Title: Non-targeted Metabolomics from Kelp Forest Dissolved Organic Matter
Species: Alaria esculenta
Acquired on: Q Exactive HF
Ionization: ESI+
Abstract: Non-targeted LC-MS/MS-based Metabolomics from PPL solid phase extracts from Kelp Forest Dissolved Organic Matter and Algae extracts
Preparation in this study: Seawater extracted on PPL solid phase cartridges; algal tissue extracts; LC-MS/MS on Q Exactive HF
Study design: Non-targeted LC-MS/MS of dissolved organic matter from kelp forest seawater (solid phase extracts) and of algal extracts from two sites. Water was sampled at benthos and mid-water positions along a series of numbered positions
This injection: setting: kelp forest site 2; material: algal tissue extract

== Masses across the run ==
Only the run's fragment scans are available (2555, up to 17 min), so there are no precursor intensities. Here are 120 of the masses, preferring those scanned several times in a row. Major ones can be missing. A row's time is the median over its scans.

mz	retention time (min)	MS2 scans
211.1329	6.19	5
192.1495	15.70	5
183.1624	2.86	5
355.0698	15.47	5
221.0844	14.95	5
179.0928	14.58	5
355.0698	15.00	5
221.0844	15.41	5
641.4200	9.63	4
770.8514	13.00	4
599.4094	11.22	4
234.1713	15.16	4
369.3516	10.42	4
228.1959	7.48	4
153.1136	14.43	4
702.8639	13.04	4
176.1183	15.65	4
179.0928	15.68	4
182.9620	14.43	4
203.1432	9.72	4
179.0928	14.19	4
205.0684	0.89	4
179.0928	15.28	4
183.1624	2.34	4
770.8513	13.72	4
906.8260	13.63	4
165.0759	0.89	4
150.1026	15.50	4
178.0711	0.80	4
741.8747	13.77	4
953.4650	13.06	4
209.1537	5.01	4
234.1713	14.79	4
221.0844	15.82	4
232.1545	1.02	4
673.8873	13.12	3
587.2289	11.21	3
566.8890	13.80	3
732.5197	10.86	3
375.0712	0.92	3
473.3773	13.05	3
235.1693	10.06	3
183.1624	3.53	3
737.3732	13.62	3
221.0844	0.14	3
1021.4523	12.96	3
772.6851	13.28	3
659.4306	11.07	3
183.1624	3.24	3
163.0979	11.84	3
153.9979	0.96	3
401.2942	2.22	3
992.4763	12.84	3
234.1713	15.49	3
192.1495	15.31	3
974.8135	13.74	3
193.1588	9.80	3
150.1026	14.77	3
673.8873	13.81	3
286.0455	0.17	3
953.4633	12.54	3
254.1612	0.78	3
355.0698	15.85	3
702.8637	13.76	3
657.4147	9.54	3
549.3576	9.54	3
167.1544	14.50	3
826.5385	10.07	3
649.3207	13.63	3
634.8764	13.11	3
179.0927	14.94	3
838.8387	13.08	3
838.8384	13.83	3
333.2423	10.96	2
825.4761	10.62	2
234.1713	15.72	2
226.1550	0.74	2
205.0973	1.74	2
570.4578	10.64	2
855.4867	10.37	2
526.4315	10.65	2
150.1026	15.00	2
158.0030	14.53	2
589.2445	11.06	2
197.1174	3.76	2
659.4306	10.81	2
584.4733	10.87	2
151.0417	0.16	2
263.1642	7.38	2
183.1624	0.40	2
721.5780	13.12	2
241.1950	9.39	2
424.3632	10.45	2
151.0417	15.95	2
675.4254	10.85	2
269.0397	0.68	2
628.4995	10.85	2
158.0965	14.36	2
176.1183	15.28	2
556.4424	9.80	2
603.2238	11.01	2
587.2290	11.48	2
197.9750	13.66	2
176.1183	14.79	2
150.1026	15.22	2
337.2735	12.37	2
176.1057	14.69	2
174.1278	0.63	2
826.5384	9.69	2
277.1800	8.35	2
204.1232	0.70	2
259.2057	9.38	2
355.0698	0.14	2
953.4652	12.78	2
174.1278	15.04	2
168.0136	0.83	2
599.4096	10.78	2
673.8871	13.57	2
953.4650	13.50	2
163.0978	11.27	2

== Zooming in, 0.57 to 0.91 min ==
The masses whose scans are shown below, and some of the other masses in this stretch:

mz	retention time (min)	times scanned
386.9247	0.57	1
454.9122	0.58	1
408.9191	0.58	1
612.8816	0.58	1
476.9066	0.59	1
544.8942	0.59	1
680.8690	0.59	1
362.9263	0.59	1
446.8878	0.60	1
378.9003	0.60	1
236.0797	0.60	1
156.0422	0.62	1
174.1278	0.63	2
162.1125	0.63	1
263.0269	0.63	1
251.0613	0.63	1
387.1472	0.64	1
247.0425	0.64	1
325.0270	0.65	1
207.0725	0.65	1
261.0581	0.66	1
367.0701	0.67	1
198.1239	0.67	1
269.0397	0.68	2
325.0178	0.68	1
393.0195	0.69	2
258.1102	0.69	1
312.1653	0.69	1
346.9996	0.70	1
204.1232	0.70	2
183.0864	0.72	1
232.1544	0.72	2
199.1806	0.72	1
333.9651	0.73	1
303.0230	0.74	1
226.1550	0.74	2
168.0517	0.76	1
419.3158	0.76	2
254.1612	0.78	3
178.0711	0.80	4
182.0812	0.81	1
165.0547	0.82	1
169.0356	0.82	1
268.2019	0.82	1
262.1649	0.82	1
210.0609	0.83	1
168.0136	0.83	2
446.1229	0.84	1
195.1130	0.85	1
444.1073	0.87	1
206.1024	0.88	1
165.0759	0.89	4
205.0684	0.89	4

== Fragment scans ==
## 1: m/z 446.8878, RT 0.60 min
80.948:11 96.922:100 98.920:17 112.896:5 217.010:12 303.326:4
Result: Likely inorganic or metal-containing ion. This scan alone may not settle the call.

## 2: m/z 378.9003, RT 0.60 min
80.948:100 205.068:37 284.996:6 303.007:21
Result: Likely inorganic or metal-containing ion. This scan alone may not settle the call.

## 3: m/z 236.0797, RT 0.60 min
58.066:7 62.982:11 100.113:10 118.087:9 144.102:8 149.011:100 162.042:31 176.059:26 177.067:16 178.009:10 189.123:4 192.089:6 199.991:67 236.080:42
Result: Tentatively Hercynine, C[N+](C)(C)C(Cc1cnc[nH]1)C(=O)[O-] (C9H15N3O2, [M+K]+). Another ion of the same compound would help confirm this.
Peak formulas, by exact mass:
  58.066 C3H8N+
  100.113 C6H14N+
  118.087 C5H12NO2+
  144.102 C7H14NO2+ loss of C2HKN2
  149.011 C5H6KN2O+ loss of C4H9NO
  162.042 C6H9KN3+ loss of C3H6O2
  176.059 C7H11KN3+ loss of C2H4O2
  236.080 precursor

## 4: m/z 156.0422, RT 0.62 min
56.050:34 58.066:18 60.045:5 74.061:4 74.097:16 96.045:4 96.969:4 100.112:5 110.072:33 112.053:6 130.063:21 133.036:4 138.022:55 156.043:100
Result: Tentative composition C3H11NO4P+. This spectrum alone may not be enough to confirm it.

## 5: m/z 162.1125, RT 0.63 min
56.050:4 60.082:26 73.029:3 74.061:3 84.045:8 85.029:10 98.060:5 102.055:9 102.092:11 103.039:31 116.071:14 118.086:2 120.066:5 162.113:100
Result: The ion is C7H16NO3+.
Peak formulas, by exact mass:
  56.050 C3H6N+
  60.082 C3H10N+
  73.029 C3H5O2+ loss of C4H11NO
  74.061 C3H8NO+ loss of C4H8O2
  84.045 C4H6NO+
  85.029 C4H5O2+
  98.060 C5H8NO+
  102.055 C4H8NO2+ loss of C3H8O
  102.092 C5H12NO+ loss of C2H4O2
  103.039 C4H7O3+ loss of C3H9N
  116.071 C5H10NO2+ loss of C2H6O
  118.086 C5H12NO2+ loss of C2H4O
  120.066 C4H10NO3+ loss of C3H6
  162.113 precursor

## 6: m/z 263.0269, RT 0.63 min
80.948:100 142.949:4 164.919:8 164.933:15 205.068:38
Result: Likely inorganic or metal-containing ion. This scan alone may not settle the call.

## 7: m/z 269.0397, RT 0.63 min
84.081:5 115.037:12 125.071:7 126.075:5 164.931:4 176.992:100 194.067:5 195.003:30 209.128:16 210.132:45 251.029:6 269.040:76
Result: Formula: undetermined. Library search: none.

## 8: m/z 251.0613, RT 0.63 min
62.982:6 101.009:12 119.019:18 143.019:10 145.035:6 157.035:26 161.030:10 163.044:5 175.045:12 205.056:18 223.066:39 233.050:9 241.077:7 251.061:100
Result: Precursor loses CO to 223.066, CH2O2 to 205.056, C5H8O4 to 119.019. Formula: undetermined. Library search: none.

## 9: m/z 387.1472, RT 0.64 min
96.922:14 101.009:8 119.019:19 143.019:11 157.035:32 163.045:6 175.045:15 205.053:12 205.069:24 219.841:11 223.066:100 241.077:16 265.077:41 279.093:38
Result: Tentative composition C12H28NaO12+. Another ion of the same compound would help confirm this.

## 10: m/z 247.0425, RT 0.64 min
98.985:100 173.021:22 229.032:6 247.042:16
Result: Candidate ion formulas, none certain: C7H12NaO8+, score 0.85. Top candidate: [M+Na]+ of C7H12O8. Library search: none.

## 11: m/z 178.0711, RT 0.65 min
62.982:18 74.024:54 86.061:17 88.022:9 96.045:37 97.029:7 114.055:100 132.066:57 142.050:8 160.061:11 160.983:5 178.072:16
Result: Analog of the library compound (CC(O)CNC(CO)C(=O)O); mass difference +13.9793, +O -H2. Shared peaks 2, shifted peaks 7. Ion C6H12NO5+, neutral C6H11NO5. Treat the relationship as a lead only.
Peak formulas, by exact mass:
  74.024 C2H4NO2+
  86.061 C4H8NO+ loss of C2H4O4
  96.045 C5H6NO+
  114.055 C5H8NO2+ loss of CH2O2 + H2O
  132.066 C5H10NO3+ loss of CH2O2
  142.050 C6H8NO3+ loss of 2 H2O
  160.061 C6H10NO4+ loss of H2O
  178.072 precursor

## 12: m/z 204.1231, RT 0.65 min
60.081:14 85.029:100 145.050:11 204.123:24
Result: The ion is C9H18NO4+.
Peak formulas, by exact mass:
  60.081 C3H10N+
  85.029 C4H5O2+
  145.050 C6H9O4+ loss of C3H9N
  204.123 precursor

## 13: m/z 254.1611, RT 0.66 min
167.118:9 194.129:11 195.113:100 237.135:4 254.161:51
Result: Tentatively Verpacamide A, NC(N)=NCCCC1NC(=O)C2CCCN2C1=O or a related isomer (C11H19N5O2, [M+H]+). Class: Carboxylic acids and derivatives.
Peak formulas, by exact mass:
  167.118 C9H15N2O+ loss of C2H5N3O
  194.129 C10H16N3O+ loss of CH4N2O
  195.113 C10H15N2O2+ loss of CH5N3
  237.135 C11H17N4O2+ loss of NH3
  254.161 precursor

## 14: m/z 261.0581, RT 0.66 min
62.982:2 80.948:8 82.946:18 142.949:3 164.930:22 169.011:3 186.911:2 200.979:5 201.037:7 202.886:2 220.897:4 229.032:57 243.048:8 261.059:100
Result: Ion C8H14NaO8+, likely [M+Na]+ of C8H14O8; structure open.
Peak formulas, by exact mass:
  169.011 C5H6NaO5+ loss of C3H8O3
  201.037 C6H10NaO6+ loss of C2H4O2
  229.032 C7H10NaO7+ loss of CH4O
  243.048 C8H12NaO7+ loss of H2O
  261.059 precursor
Structure candidates for C8H14O8 [M+Na]+, most likely first:
  mucic acid dimethyl ester, COC(=O)C(O)C(O)C(O)C(O)C(=O)OC, p=0.15
  COC1(C(=O)O)OC(CO)C(O)C(O)C1O, p=0.09
  something else, p=0.76

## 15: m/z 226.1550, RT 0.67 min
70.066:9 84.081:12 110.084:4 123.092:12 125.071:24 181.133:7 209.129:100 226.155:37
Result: Ion C11H20N3O2+, likely [M+H]+ of C11H19N3O2; structure open.
Peak formulas, by exact mass:
  70.066 C4H8N+
  84.081 C5H10N+
  123.092 C7H11N2+
  125.071 C6H9N2O+
  181.133 C10H17N2O+ loss of CH3NO
  209.129 C11H17N2O2+ loss of NH3
  226.155 precursor

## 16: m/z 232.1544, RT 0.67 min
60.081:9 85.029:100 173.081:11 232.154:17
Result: CAR 4:0, C11H22NO4, [M]+ (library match). The spectrum gives chain length, not branching or attachment site.
Peak formulas, by exact mass:
  60.081 C3H10N+
  85.029 C4H5O2+
  173.081 C8H13O4+ loss of C3H9N
  232.154 precursor

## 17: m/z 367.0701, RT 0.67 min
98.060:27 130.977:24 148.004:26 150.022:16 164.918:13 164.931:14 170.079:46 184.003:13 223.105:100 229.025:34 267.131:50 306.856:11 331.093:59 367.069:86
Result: By mass alone: 98.060 C5H8NO+. Formula: undetermined. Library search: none.

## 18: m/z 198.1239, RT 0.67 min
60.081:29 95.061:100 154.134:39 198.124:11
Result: Appears at about the same time as scan 3, and the two masses fit one molecule, C9H15N3O2, as [M+K]+ there and [M+H]+ here. Likely Hercynine, C[N+](C)(C)C(Cc1cnc[nH]1)C(=O)[O-] (C9H15N3O2, [M+H]+). Class: Carboxylic acids and derivatives.
Peak formulas, by exact mass:
  60.081 C3H10N+ protonated trimethylamine
  95.061 C5H7N2+
  154.134 C8H16N3+ loss of CO2
  198.124 precursor
Structure candidates for C9H15N3O2 [M+H]+, most likely first:
  Hercynine, C[N+](C)(C)C(Cc1cnc[nH]1)C(=O)[O-], p=0.71
  something else, p=0.29

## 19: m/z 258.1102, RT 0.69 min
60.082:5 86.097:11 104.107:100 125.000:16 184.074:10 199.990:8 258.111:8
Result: Putatively Glycero-3-phosphocholine (C8H21NO6P, [M]+): C[N+](C)(C)CCOP(=O)(O)OCC(O)CO Regioisomers cannot be ruled out by MS2.
Peak formulas, by exact mass:
  60.082 C3H10N+
  86.097 C5H12N+
  104.107 C5H14NO+
  125.000 C2H6O4P+
  184.074 C5H15NO4P+ loss of C3H6O2
  258.111 precursor

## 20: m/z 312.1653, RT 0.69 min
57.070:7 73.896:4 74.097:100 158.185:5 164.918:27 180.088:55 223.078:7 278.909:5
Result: The ion is C12H26NO8+. Another ion of the same compound would help confirm this.
Peak formulas, by exact mass:
  57.070 C4H9+
  74.097 C4H12N+
  180.088 C6H14NO5+

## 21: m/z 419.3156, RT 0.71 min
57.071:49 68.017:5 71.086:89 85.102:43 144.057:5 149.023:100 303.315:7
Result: Ion C26H43O4+, likely [M+H]+ of C26H42O4; structure open. Class: Benzene and substituted derivatives.
Peak formulas, by exact mass:
  57.071 C4H9+
  71.086 C5H11+
  85.102 C6H13+
  149.023 C8H5O3+

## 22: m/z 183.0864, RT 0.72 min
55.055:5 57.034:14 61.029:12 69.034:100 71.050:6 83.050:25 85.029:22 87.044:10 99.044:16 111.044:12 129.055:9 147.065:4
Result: Formula C6H14O6, ion [M+H]+. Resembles Mannitol (OCC(O)C(O)C(O)C(O)CO) but not peak for peak; possibly an isomer. A positional isomer or stereoisomer could give the same spectrum.
Peak formulas, by exact mass:
  55.055 C4H7+
  57.034 C3H5O+
  61.029 C2H5O2+
  69.034 C4H5O+
  71.050 C4H7O+
  83.050 C5H7O+
  85.029 C4H5O2+
  87.044 C4H7O2+
  99.044 C5H7O2+
  111.044 C6H7O2+
  129.055 C6H9O3+ loss of 3 H2O
  147.065 C6H11O4+ loss of 2 H2O

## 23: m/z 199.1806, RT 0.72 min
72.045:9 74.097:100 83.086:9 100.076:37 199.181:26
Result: Ion C11H23N2O+, likely [M+H]+ of C11H22N2O; structure open. Class: Organic carbonic acids and derivatives.
Peak formulas, by exact mass:
  72.045 C3H6NO+
  74.097 C4H12N+
  83.086 C6H11+
  100.076 C5H10NO+ loss of C6H13N
  199.181 precursor
Structure candidates for C11H22N2O [M+H]+, most likely first:
  3-cyclohexyl-1,1-diethylurea, CCN(CC)C(=O)NC1CCCCC1, p=0.20
  something else, p=0.80

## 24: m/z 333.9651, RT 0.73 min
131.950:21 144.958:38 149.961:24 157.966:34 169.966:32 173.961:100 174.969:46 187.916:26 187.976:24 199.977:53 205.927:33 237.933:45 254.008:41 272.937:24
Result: Likely inorganic or metal-containing ion.

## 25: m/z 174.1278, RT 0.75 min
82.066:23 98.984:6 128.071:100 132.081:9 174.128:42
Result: The ion is C12H16N+. This scan alone may not settle the call. Much of the strong signal is not assigned to this ion.

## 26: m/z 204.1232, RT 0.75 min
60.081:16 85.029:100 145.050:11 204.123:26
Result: The ion is C9H18NO4+.
Peak formulas, by exact mass:
  60.081 C3H10N+
  85.029 C4H5O2+
  145.050 C6H9O4+ loss of C3H9N
  204.123 precursor

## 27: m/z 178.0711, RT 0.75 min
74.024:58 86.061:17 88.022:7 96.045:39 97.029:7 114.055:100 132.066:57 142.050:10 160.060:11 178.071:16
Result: The ion is C6H12NO5+. Class: Carboxylic acids and derivatives.
Peak formulas, by exact mass:
  74.024 C2H4NO2+
  86.061 C4H8NO+ loss of C2H4O4
  96.045 C5H6NO+
  97.029 C5H5O2+
  114.055 C5H8NO2+ loss of CH2O2 + H2O
  132.066 C5H10NO3+ loss of CH2O2
  142.050 C6H8NO3+ loss of 2 H2O
  160.060 C6H10NO4+ loss of H2O
  178.071 precursor

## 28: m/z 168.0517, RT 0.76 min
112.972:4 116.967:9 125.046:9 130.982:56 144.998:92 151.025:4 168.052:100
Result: Ion C5H6N5O2+, likely [M+H]+ of C5H5N5O2; structure open. Much of the strong signal is not assigned to this ion.

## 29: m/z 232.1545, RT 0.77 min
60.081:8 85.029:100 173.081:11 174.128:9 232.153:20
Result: Lipid: CAR 4:0 (C11H21NO4, [M+H]+).
Peak formulas, by exact mass:
  60.081 C3H10N+
  85.029 C4H5O2+
  173.081 C8H13O4+ loss of C3H9N
  232.153 precursor

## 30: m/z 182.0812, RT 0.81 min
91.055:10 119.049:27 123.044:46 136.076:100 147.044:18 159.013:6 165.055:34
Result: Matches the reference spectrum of Tyrosine. Formula C9H11NO3, ion [M+H]+, structure NC(Cc1ccc(O)cc1)C(=O)O. Compound class: Organic acids and derivatives / Carboxylic acids and derivatives.
Peak formulas, by exact mass:
  91.055 C7H7+ loss of C2H5NO3
  119.049 C8H7O+ loss of CH5NO2
  123.044 C7H7O2+ loss of C2H5NO
  136.076 C8H10NO+ loss of CH2O2
  147.044 C9H7O2+ loss of H2O + NH3
  165.055 C9H9O3+ loss of NH3

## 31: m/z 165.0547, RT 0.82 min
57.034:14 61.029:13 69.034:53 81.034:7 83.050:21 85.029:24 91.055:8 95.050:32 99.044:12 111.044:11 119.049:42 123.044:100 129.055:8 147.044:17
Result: Comes out with scan 30, and the two masses fit one molecule, C9H11NO3, as [M+H]+ there and [M+H-NH3]+ here. That would make the ion C9H9O3+.
Peak formulas, by exact mass:
  57.034 C3H5O+
  61.029 C2H5O2+
  69.034 C4H5O+ loss of C5H4O2
  81.034 C5H5O+ loss of C4H4O2
  83.050 C5H7O+ loss of C4H2O2
  85.029 C4H5O2+ loss of C5H4O
  91.055 C7H7+ loss of C2H2O3
  95.050 C6H7O+ loss of C3H2O2
  99.044 C5H7O2+ loss of C4H2O
  111.044 C6H7O2+ loss of C3H2O
  119.049 C8H7O+ loss of CH2O2
  123.044 C7H7O2+ loss of C2H2O
  147.044 C9H7O2+ loss of H2O

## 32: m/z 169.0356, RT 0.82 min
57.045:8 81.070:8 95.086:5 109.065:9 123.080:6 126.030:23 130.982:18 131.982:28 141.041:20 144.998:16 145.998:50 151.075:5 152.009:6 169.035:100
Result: Tentative composition C5H5N4O3+.

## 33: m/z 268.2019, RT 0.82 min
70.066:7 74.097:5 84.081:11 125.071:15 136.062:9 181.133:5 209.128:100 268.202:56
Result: Precursor loses C3H9N to 209.128. Candidate ion formulas, none certain: C14H26N3O2+, score 0.78. Top candidate: [M+H]+ of C14H25N3O2. Under C14H26N3O2+: fragment formulas: 209.128 C11H17N2O2+, 181.133 C10H17N2O+, 125.071 C6H9N2O+, 84.081 C5H10N+, 74.097 C4H12N+, 70.066 C4H8N+. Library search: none.

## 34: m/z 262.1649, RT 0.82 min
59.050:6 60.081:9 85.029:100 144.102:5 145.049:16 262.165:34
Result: Lipid: CAR 5:0;O (C12H23NO5, [M+H]+).
Peak formulas, by exact mass:
  59.050 C3H7O+
  60.081 C3H10N+
  85.029 C4H5O2+
  144.102 C7H14NO2+
  145.049 C6H9O4+
  262.165 precursor

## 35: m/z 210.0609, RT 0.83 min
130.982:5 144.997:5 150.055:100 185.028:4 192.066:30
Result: Tentative composition C6H12NO7+. This spectrum alone may not be enough to confirm it. Much of the strong signal is not assigned to this ion.

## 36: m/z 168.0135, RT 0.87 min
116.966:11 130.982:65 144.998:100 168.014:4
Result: Likely inorganic or metal-containing ion. This scan alone may not settle the call.

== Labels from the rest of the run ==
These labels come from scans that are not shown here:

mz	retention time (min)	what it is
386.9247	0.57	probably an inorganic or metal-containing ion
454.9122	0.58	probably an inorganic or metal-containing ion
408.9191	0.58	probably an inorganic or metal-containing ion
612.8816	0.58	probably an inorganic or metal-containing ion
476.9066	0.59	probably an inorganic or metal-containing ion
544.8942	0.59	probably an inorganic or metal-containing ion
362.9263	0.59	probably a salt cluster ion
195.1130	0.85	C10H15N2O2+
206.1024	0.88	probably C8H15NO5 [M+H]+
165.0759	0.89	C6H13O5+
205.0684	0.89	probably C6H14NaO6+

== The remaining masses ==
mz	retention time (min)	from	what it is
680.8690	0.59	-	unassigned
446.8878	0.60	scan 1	probably an inorganic or metal-containing ion
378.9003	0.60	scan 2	probably an inorganic or metal-containing ion
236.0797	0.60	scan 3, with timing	probably [M+K]+ of the molecule that gives 198.1239 (likely Hercynine)
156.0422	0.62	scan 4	tentatively C3H11NO4P+
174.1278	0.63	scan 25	probably C12H16N+ (the spectrum may be mixed)
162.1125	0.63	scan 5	C7H16NO3+
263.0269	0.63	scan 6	probably an inorganic or metal-containing ion
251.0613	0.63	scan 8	unassigned
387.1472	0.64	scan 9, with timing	probably [2M+Na]+ of the molecule that gives 183.0864 (tentatively Mannitol or an isomer)
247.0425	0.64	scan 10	unassigned
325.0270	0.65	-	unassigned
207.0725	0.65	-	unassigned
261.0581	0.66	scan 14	probably C8H14O8 [M+Na]+
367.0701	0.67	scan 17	unassigned
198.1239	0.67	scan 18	likely Hercynine, C9H15N3O2 [M+H]+
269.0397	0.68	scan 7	unassigned
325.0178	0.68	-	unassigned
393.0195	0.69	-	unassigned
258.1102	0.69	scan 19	putatively Glycero-3-phosphocholine, C8H21NO6P [M]+
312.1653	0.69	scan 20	probably C12H26NO8+
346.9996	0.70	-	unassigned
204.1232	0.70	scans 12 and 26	C9H18NO4+
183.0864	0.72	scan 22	tentatively Mannitol or an isomer, C6H14O6 [M+H]+
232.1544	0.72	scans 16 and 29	putatively CAR 4:0, C11H22NO4 [M]+
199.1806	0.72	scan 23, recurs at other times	probably C11H22N2O [M+H]+ (perhaps background, or a peak's tail)
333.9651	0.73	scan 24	probably an inorganic or metal-containing ion
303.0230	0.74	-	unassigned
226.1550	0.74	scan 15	probably C11H19N3O2 [M+H]+
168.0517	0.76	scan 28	probably C5H5N5O2 [M+H]+ (the spectrum may be mixed)
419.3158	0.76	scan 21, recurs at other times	probably C26H42O4 [M+H]+ (perhaps background, or a peak's tail)
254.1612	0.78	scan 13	tentatively Verpacamide A or an isomer, C11H19N5O2 [M+H]+
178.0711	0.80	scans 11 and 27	C6H12NO5+
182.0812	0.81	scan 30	putatively Tyrosine, C9H11NO3 [M+H]+
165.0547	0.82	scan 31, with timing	probably [M+H-NH3]+ of the molecule that gives 182.0812 (putatively Tyrosine)
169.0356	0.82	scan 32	tentatively C5H5N4O3+
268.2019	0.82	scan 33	unassigned
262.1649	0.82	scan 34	CAR 5:0;O, C12H23NO5 [M+H]+
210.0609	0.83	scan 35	tentatively C6H12NO7+ (the spectrum may be mixed)
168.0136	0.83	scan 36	probably an inorganic or metal-containing ion
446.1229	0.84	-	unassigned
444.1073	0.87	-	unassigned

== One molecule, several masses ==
- At 0.67 min, 2 masses probably come from one molecule, likely Hercynine (C9H15N3O2): 198.1239 [M+H]+ and 236.0797 [M+K]+.
- At 0.72 min, 2 masses probably come from one molecule, tentatively Mannitol or an isomer (C6H14O6): 183.0864 [M+H]+ and 387.1472 [2M+Na]+.
- At 0.81 min, 2 masses probably come from one molecule, putatively Tyrosine (C9H11NO3): 182.0812 [M+H]+ and 165.0547 [M+H-NH3]+.